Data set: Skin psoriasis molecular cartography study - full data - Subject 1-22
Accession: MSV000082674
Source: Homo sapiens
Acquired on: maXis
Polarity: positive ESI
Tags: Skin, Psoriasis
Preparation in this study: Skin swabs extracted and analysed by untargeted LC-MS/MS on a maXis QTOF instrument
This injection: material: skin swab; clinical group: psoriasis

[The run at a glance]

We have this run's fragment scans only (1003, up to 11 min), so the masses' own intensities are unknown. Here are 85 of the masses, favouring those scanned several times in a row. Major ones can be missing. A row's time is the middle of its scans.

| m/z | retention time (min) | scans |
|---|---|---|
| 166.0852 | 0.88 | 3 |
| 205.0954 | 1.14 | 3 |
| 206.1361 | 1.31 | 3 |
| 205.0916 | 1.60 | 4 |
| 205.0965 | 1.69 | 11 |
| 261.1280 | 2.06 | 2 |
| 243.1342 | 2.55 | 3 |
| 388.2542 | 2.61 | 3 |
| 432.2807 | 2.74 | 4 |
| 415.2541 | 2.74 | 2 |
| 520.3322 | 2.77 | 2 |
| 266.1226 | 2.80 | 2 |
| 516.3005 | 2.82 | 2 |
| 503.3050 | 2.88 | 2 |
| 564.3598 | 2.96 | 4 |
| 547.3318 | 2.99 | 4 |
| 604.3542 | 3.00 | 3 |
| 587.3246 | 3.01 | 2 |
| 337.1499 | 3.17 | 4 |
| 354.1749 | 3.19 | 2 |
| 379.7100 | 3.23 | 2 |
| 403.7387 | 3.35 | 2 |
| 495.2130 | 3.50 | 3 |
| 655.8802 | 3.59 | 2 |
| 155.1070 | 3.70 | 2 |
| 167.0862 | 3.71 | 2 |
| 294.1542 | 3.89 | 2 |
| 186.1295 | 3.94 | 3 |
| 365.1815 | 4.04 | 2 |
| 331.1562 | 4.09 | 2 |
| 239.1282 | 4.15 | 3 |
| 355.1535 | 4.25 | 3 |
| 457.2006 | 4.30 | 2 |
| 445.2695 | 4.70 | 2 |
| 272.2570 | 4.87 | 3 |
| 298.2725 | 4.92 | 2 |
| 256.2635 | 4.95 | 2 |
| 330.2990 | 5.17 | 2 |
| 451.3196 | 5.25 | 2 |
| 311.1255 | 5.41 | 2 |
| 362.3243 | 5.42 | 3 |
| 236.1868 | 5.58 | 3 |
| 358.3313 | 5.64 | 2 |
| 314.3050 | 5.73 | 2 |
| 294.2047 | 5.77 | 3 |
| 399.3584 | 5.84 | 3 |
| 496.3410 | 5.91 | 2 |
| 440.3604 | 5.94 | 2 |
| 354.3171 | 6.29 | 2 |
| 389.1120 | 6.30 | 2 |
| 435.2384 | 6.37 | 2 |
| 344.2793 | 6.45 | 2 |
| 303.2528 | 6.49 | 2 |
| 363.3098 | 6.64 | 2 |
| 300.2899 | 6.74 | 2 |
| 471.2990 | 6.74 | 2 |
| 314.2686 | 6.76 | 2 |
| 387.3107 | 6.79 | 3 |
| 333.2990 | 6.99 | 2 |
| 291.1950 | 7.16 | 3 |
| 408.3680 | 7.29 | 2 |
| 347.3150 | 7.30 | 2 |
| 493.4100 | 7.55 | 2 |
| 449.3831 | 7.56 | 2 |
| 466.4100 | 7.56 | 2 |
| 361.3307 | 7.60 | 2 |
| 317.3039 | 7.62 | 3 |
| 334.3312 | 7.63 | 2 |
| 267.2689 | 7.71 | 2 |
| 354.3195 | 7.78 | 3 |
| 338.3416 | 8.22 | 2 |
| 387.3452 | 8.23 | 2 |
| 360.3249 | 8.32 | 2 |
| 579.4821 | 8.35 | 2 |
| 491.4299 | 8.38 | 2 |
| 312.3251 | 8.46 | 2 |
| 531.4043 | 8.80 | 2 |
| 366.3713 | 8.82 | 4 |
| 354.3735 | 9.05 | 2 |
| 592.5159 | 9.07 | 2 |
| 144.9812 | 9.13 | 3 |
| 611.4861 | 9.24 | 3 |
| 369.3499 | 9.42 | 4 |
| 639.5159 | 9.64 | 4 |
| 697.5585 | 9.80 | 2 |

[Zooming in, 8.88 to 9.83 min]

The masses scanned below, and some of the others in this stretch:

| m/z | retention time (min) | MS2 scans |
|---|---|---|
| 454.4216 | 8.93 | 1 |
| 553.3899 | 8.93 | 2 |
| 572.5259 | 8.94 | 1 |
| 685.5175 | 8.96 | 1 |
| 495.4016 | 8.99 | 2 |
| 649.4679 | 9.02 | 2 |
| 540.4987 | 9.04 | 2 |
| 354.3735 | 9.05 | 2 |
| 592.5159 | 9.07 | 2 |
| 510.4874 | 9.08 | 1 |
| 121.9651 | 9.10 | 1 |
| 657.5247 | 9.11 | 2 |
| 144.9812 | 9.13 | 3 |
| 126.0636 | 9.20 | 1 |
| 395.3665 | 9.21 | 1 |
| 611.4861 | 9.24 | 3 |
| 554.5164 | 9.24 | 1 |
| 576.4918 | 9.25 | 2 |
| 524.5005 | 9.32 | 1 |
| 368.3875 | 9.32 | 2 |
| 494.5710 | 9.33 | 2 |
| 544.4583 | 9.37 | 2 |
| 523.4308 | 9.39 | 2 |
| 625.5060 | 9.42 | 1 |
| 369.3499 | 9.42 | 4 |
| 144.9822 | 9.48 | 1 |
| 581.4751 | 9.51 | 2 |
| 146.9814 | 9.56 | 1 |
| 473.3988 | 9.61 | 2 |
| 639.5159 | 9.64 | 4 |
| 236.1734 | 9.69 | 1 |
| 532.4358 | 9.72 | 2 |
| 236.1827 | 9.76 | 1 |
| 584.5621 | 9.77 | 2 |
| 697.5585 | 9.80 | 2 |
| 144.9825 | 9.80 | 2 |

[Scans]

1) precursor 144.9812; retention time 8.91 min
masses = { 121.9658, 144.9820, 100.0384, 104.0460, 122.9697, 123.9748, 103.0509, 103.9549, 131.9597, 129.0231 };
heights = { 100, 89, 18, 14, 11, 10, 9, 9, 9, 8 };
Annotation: Ion formula probably C2H7ClO3P+. A better scan would help confirm this. Much of the strong signal is not assigned to this ion.

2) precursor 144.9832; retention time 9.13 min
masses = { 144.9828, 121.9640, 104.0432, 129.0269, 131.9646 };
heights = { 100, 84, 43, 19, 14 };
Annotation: Ion formula probably C5H2N2NaS+. A better scan would help confirm this. Much of the strong signal is not assigned to this ion.

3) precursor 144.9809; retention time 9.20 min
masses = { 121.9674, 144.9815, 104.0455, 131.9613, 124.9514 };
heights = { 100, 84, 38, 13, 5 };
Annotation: Ion formula probably C2H7ClO3P+. A better scan would help confirm this. Much of the strong signal is not assigned to this ion.

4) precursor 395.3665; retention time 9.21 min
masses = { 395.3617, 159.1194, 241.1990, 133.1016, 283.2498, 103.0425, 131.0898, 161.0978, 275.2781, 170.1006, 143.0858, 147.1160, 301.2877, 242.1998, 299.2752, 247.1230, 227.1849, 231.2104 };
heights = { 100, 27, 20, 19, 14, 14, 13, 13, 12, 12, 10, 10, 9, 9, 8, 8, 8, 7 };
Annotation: Ion formula probably C27H48Na+. A better scan would help confirm this. Much of the strong signal is not assigned to this ion.

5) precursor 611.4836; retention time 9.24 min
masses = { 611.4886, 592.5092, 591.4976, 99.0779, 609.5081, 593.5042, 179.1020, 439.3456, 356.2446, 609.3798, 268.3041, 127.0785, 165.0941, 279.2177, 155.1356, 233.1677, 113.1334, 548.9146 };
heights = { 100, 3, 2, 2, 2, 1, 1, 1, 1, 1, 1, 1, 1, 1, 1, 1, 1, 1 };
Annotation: By mass alone: 113.1334 C8H17+.

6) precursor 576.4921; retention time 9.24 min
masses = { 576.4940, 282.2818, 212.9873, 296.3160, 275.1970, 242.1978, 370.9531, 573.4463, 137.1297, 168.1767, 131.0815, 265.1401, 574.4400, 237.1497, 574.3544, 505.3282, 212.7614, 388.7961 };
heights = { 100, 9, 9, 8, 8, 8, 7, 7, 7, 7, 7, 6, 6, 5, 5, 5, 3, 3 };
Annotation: The ion is C34H67NNaO4+. Another ion of the same compound would help confirm this.

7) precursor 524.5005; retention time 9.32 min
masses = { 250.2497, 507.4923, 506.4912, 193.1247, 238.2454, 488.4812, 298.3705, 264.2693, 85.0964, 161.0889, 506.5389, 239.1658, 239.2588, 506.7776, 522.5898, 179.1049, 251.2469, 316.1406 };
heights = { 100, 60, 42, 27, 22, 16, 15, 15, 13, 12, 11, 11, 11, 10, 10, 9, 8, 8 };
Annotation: Ion formula probably C33H66NO3+. Much of the strong signal is not assigned to this ion.

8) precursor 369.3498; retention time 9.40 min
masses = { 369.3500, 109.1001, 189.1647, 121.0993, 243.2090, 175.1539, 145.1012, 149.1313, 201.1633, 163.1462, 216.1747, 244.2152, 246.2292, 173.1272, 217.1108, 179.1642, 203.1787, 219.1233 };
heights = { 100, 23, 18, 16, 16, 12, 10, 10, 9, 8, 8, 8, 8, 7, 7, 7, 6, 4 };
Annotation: The ion is C27H45+. Likely class: Steroids and steroid derivatives. A better scan would help confirm this.
Possible structures (probability):
  Cholesterol, CC(C)CCCC(C)C1CCC2C3CC=C4CC(O)CCC4(C)C3CCC12C as [M+H-H2O]+ (0.09)
  CC(C)=CCCC(C)C1CCC2C3CC=C4CCCCC4(C)C3CCC12C as [M+H]+ (0.06)
  9,10-seco-5,7,10(19)-cholestatriene, C=C1CCCCC1=CC=C1CCCC2(C)C1CCC2C(C)CCCC(C)C as [M+H]+ (0.03)
  something else (0.82)
Peaks:
  m/z 109.1001 C8H13+
  m/z 145.1012 C11H13+
  m/z 149.1313 C11H17+
  m/z 189.1647 C14H21+
  m/z 201.1633 C15H21+
  m/z 203.1787 C15H23+
  m/z 243.2090 C18H27+
  m/z 369.3500 C27H45+ (precursor)

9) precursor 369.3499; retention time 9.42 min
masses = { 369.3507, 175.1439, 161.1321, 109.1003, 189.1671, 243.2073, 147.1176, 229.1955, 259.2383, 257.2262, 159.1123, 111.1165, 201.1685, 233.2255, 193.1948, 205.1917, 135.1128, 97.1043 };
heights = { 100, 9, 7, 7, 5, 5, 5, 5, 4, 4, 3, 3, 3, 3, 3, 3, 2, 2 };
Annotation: Ion formula probably C27H45+.

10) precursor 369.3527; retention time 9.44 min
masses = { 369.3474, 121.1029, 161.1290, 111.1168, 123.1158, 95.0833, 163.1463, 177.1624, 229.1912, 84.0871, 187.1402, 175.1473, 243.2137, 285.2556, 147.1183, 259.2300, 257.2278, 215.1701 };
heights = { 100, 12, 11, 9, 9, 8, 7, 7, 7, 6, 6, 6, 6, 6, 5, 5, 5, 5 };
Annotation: By mass alone: 111.1168 C8H15+.

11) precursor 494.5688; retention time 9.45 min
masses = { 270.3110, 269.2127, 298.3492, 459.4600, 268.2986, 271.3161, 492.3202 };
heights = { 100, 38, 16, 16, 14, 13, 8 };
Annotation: Tentatively Dihexadecyldimethylammonium, CCCCCCCCCCCCCCCC[N+](C)(C)CCCCCCCCCCCCCCCC or a related isomer (C34H72N, [M]+).

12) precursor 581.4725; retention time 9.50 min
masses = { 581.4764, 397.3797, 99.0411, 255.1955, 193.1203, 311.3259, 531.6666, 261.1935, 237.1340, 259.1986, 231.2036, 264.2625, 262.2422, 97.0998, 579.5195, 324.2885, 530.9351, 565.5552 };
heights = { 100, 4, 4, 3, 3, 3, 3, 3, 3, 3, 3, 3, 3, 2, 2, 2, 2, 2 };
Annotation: By mass alone: 97.0998 C7H13+.

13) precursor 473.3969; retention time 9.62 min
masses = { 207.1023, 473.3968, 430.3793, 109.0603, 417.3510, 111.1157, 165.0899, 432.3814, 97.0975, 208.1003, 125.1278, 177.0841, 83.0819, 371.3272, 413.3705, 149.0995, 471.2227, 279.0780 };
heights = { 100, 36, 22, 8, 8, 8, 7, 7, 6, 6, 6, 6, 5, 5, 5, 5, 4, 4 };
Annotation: Tentatively alpha-TOCHOPHERYL ACETATE, CC(=O)Oc1c(C)c(C)c2c(c1C)CCC(C)(CCCC(C)CCCC(C)CCCC(C)C)O2 or a related isomer (C31H52O3, [M+H]+).
Possible structures for C31H52O3 [M+H]+ (probability):
  alpha-TOCHOPHERYL ACETATE, CC(=O)Oc1c(C)c(C)c2c(c1C)CCC(C)(CCCC(C)CCCC(C)CCCC(C)C)O2 (0.39)
  CCC(C)CCCC(C)CCCC(C)CCC1(C)CCc2c(C)c(OC(C)=O)c(C)c(C)c2O1 (0.08)
  Cc1c(C)c2c(c(C)c1OCC=O)CCC(C)(CCCC(C)CCCC(C)CCCC(C)C)O2 (0.05)
  CCC(CCCC(C)CCCC(C)C)CCC1(C)CCc2c(C)c(OC(C)=O)c(C)c(C)c2O1 (0.05)
  CC(=O)Oc1c(C)c(C)c2c(c1C)CCC(C)(CCCCC(C)CCCC(C)CCC(C)C)O2 (0.04)
  something else (0.39)
Peaks:
  m/z 111.1157 C8H15+
  m/z 165.0899 C10H13O2+
  m/z 207.1023 C12H15O3+
  m/z 371.3272 C26H43O+
  m/z 430.3793 C29H50O2+•
  m/z 473.3968 C31H53O3+ (precursor)

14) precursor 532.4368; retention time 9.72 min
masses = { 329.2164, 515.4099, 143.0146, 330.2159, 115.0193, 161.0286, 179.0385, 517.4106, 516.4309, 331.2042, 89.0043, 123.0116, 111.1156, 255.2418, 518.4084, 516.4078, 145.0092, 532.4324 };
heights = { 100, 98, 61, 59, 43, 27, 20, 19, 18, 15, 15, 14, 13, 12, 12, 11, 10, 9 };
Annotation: Ion formula probably C33H58NO4+. Much of the strong signal is not assigned to this ion.

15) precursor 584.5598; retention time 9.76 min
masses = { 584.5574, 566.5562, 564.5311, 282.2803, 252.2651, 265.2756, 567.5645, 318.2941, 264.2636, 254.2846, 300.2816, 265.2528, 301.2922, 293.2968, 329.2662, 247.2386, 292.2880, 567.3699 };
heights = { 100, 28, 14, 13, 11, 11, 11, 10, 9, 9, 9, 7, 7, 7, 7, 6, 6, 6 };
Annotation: Ion C36H74NO4+, likely [M+H]+ of C36H73NO4; structure open.

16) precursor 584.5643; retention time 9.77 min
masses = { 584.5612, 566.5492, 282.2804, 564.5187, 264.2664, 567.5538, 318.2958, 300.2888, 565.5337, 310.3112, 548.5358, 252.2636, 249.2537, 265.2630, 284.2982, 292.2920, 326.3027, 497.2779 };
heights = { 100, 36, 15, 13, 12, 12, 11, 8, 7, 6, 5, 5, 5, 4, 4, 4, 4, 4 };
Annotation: Ion C36H74NO4+, likely [M+H]+ of C36H73NO4; structure open.
Peaks:
  m/z 264.2664 C18H34N+
  m/z 282.2804 C18H36NO+
  m/z 300.2888 C18H38NO2+
  m/z 310.3112 C20H40NO+
  m/z 326.3027 C20H40NO2+
  m/z 548.5358 C36H70NO2+ (2 H2O lost)
  m/z 566.5492 C36H72NO3+ (H2O lost)
  m/z 584.5612 C36H74NO4+ (precursor)

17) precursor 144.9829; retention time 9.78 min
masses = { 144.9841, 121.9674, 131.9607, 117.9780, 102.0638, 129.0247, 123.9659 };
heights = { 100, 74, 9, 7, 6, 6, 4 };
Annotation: Ion formula probably C5H2N2NaS+. A better scan would help confirm this.

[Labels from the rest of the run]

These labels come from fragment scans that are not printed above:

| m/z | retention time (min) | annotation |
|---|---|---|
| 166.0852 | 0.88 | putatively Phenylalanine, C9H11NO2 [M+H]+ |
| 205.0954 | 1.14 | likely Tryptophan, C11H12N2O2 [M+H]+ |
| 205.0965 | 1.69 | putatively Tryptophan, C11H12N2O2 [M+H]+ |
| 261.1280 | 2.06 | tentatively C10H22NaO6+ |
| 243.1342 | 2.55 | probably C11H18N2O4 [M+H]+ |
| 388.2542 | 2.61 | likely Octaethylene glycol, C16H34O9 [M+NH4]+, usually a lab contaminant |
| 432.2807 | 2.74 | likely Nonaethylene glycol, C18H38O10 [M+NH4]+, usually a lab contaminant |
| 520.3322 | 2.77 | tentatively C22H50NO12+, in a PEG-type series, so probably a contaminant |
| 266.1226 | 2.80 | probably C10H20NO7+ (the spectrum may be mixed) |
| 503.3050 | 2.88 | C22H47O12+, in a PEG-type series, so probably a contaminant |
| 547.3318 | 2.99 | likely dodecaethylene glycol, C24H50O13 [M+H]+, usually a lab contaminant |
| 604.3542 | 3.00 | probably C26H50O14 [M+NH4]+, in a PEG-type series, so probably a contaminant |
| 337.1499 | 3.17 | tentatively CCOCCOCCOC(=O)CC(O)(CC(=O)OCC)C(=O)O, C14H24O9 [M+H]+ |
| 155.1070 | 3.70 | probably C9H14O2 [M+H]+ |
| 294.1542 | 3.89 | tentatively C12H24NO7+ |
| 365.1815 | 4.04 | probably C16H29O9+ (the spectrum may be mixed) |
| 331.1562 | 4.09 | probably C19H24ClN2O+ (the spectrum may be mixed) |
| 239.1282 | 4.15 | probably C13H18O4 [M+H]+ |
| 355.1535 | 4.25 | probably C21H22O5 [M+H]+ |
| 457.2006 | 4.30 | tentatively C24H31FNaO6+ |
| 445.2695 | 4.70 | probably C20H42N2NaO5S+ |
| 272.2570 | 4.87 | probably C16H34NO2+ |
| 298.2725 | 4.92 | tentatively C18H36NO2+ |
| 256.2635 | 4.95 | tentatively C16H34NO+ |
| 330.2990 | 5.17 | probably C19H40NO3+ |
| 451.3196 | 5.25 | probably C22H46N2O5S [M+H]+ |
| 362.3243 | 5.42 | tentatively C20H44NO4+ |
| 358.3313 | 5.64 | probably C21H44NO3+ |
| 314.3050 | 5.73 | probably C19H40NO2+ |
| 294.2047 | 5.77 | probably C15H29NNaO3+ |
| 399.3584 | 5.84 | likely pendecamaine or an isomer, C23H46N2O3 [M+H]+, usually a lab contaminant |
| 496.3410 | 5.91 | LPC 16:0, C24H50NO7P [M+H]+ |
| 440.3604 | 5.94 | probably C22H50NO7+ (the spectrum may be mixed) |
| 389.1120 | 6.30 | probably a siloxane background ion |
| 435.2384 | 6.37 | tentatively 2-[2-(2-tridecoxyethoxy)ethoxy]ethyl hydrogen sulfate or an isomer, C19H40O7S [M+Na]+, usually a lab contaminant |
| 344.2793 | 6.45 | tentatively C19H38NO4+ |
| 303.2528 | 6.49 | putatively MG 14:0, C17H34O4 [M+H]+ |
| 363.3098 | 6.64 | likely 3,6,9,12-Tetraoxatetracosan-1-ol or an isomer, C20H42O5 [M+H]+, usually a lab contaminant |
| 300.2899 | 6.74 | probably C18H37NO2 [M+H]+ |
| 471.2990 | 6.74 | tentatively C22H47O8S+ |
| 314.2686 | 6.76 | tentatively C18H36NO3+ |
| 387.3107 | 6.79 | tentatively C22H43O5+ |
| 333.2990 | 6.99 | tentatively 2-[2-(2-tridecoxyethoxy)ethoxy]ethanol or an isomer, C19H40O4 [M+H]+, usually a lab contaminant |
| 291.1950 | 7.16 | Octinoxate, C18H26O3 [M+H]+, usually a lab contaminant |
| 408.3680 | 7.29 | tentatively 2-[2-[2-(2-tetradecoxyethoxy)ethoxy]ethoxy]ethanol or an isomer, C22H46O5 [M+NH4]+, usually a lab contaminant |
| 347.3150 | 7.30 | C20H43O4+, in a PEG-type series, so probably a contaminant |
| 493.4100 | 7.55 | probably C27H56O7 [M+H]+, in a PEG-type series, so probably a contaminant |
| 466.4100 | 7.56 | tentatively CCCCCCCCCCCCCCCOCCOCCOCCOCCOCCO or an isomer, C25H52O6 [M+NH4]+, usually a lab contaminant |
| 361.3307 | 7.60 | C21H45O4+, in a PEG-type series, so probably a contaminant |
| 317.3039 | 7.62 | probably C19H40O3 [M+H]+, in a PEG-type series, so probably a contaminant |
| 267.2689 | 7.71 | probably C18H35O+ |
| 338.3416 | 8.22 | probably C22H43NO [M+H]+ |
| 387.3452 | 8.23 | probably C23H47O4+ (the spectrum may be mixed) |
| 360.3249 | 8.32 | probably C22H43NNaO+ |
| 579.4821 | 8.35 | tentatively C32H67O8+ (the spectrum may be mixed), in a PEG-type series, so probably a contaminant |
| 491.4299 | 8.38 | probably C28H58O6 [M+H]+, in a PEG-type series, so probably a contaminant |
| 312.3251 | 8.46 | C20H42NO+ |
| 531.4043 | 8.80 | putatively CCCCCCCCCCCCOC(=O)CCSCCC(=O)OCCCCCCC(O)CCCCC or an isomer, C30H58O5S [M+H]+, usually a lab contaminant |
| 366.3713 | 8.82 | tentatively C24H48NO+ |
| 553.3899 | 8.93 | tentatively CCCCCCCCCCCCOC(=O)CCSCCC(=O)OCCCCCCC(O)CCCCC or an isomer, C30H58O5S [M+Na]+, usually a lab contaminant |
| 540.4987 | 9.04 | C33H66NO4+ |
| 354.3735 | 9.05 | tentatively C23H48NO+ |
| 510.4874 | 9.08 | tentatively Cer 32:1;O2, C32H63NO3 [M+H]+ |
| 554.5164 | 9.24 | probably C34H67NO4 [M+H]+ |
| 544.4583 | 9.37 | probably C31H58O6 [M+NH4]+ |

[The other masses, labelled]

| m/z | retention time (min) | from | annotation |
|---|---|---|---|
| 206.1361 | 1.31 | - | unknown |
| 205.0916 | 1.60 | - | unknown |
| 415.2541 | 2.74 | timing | probably [M+H]+ of the molecule that gives 432.2807 (likely Nonaethylene glycol), usually a lab contaminant |
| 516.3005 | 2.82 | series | likely an ethoxylated polymer, one of a series 44.026 Da apart in neutral mass |
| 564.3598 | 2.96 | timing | probably [M+NH4]+ of the molecule that gives 547.3318 (likely dodecaethylene glycol), usually a lab contaminant |
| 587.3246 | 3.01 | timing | probably [M+H]+ of the molecule that gives 604.3542 (C26H50O14), in a PEG-type series, so probably a contaminant |
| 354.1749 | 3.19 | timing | probably [M+NH4]+ of the molecule that gives 337.1499 (tentatively CCOCCOCCOC(=O)CC(O)(CC(=O)OCC)C(=O)O) |
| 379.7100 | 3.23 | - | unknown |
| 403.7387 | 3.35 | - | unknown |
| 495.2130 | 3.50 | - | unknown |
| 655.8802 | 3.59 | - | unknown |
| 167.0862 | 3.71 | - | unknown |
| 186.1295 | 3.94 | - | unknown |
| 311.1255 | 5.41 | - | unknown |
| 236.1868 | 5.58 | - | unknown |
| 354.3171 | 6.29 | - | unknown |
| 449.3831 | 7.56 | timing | probably [M+H]+ of the molecule that gives 466.4100 (tentatively CCCCCCCCCCCCCCCOCCOCCOCCOCCOCCO or an isomer), usually a lab contaminant |
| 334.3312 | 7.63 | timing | probably [M+NH4]+ of the molecule that gives 317.3039 (C19H40O3), in a PEG-type series, so probably a contaminant |
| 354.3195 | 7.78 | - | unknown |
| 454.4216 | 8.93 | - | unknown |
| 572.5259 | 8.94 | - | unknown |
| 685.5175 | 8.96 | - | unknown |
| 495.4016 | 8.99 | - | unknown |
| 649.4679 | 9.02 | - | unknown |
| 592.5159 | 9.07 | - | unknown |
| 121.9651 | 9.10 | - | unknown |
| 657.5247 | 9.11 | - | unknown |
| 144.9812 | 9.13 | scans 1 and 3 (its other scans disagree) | tentatively C2H7ClO3P+ (the spectrum may be mixed) |
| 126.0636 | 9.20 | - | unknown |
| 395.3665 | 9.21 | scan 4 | tentatively C27H48Na+ (the spectrum may be mixed) |
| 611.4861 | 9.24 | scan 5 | unknown |
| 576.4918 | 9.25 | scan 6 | probably C34H67NNaO4+ |
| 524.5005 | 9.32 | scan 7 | tentatively C33H66NO3+ (the spectrum may be mixed) |
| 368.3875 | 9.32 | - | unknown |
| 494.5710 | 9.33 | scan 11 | tentatively Dihexadecyldimethylammonium or an isomer, C34H72N [M]+, usually a lab contaminant |
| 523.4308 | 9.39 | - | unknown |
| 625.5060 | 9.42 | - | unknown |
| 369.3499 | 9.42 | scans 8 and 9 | probably C27H45+ |
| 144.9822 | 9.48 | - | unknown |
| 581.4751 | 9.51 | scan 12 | unknown |
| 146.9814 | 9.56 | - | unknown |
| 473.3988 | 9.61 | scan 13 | tentatively alpha-TOCHOPHERYL ACETATE or an isomer, C31H52O3 [M+H]+ |
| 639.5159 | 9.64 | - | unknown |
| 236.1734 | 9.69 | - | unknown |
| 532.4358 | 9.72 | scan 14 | tentatively C33H58NO4+ (the spectrum may be mixed) |
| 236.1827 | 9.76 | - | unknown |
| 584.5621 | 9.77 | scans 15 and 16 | probably C36H73NO4 [M+H]+ |
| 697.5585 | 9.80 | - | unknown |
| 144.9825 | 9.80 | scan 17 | tentatively C5H2N2NaS+ |

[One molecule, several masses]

- At 2.74 min, 2 masses probably come from one molecule, likely Nonaethylene glycol (C18H38O10), usually a lab contaminant: 432.2807 [M+NH4]+ and 415.2541 [M+H]+.
- At 2.99 min, 2 masses probably come from one molecule, likely dodecaethylene glycol (C24H50O13), usually a lab contaminant: 547.3318 [M+H]+ and 564.3598 [M+NH4]+.
- At 3.00 min, 2 masses probably come from one molecule, C26H50O14, in a PEG-type series, so probably a contaminant: 604.3542 [M+NH4]+ and 587.3246 [M+H]+.
- At 3.17 min, 2 masses probably come from one molecule, tentatively CCOCCOCCOC(=O)CC(O)(CC(=O)OCC)C(=O)O (C14H24O9): 337.1499 [M+H]+ and 354.1749 [M+NH4]+.
- At 7.56 min, 2 masses probably come from one molecule, tentatively CCCCCCCCCCCCCCCOCCOCCOCCOCCOCCO or an isomer (C25H52O6), usually a lab contaminant: 466.4100 [M+NH4]+ and 449.3831 [M+H]+.
- At 7.62 min, 2 masses probably come from one molecule, C19H40O3, in a PEG-type series, so probably a contaminant: 317.3039 [M+H]+ and 334.3312 [M+NH4]+.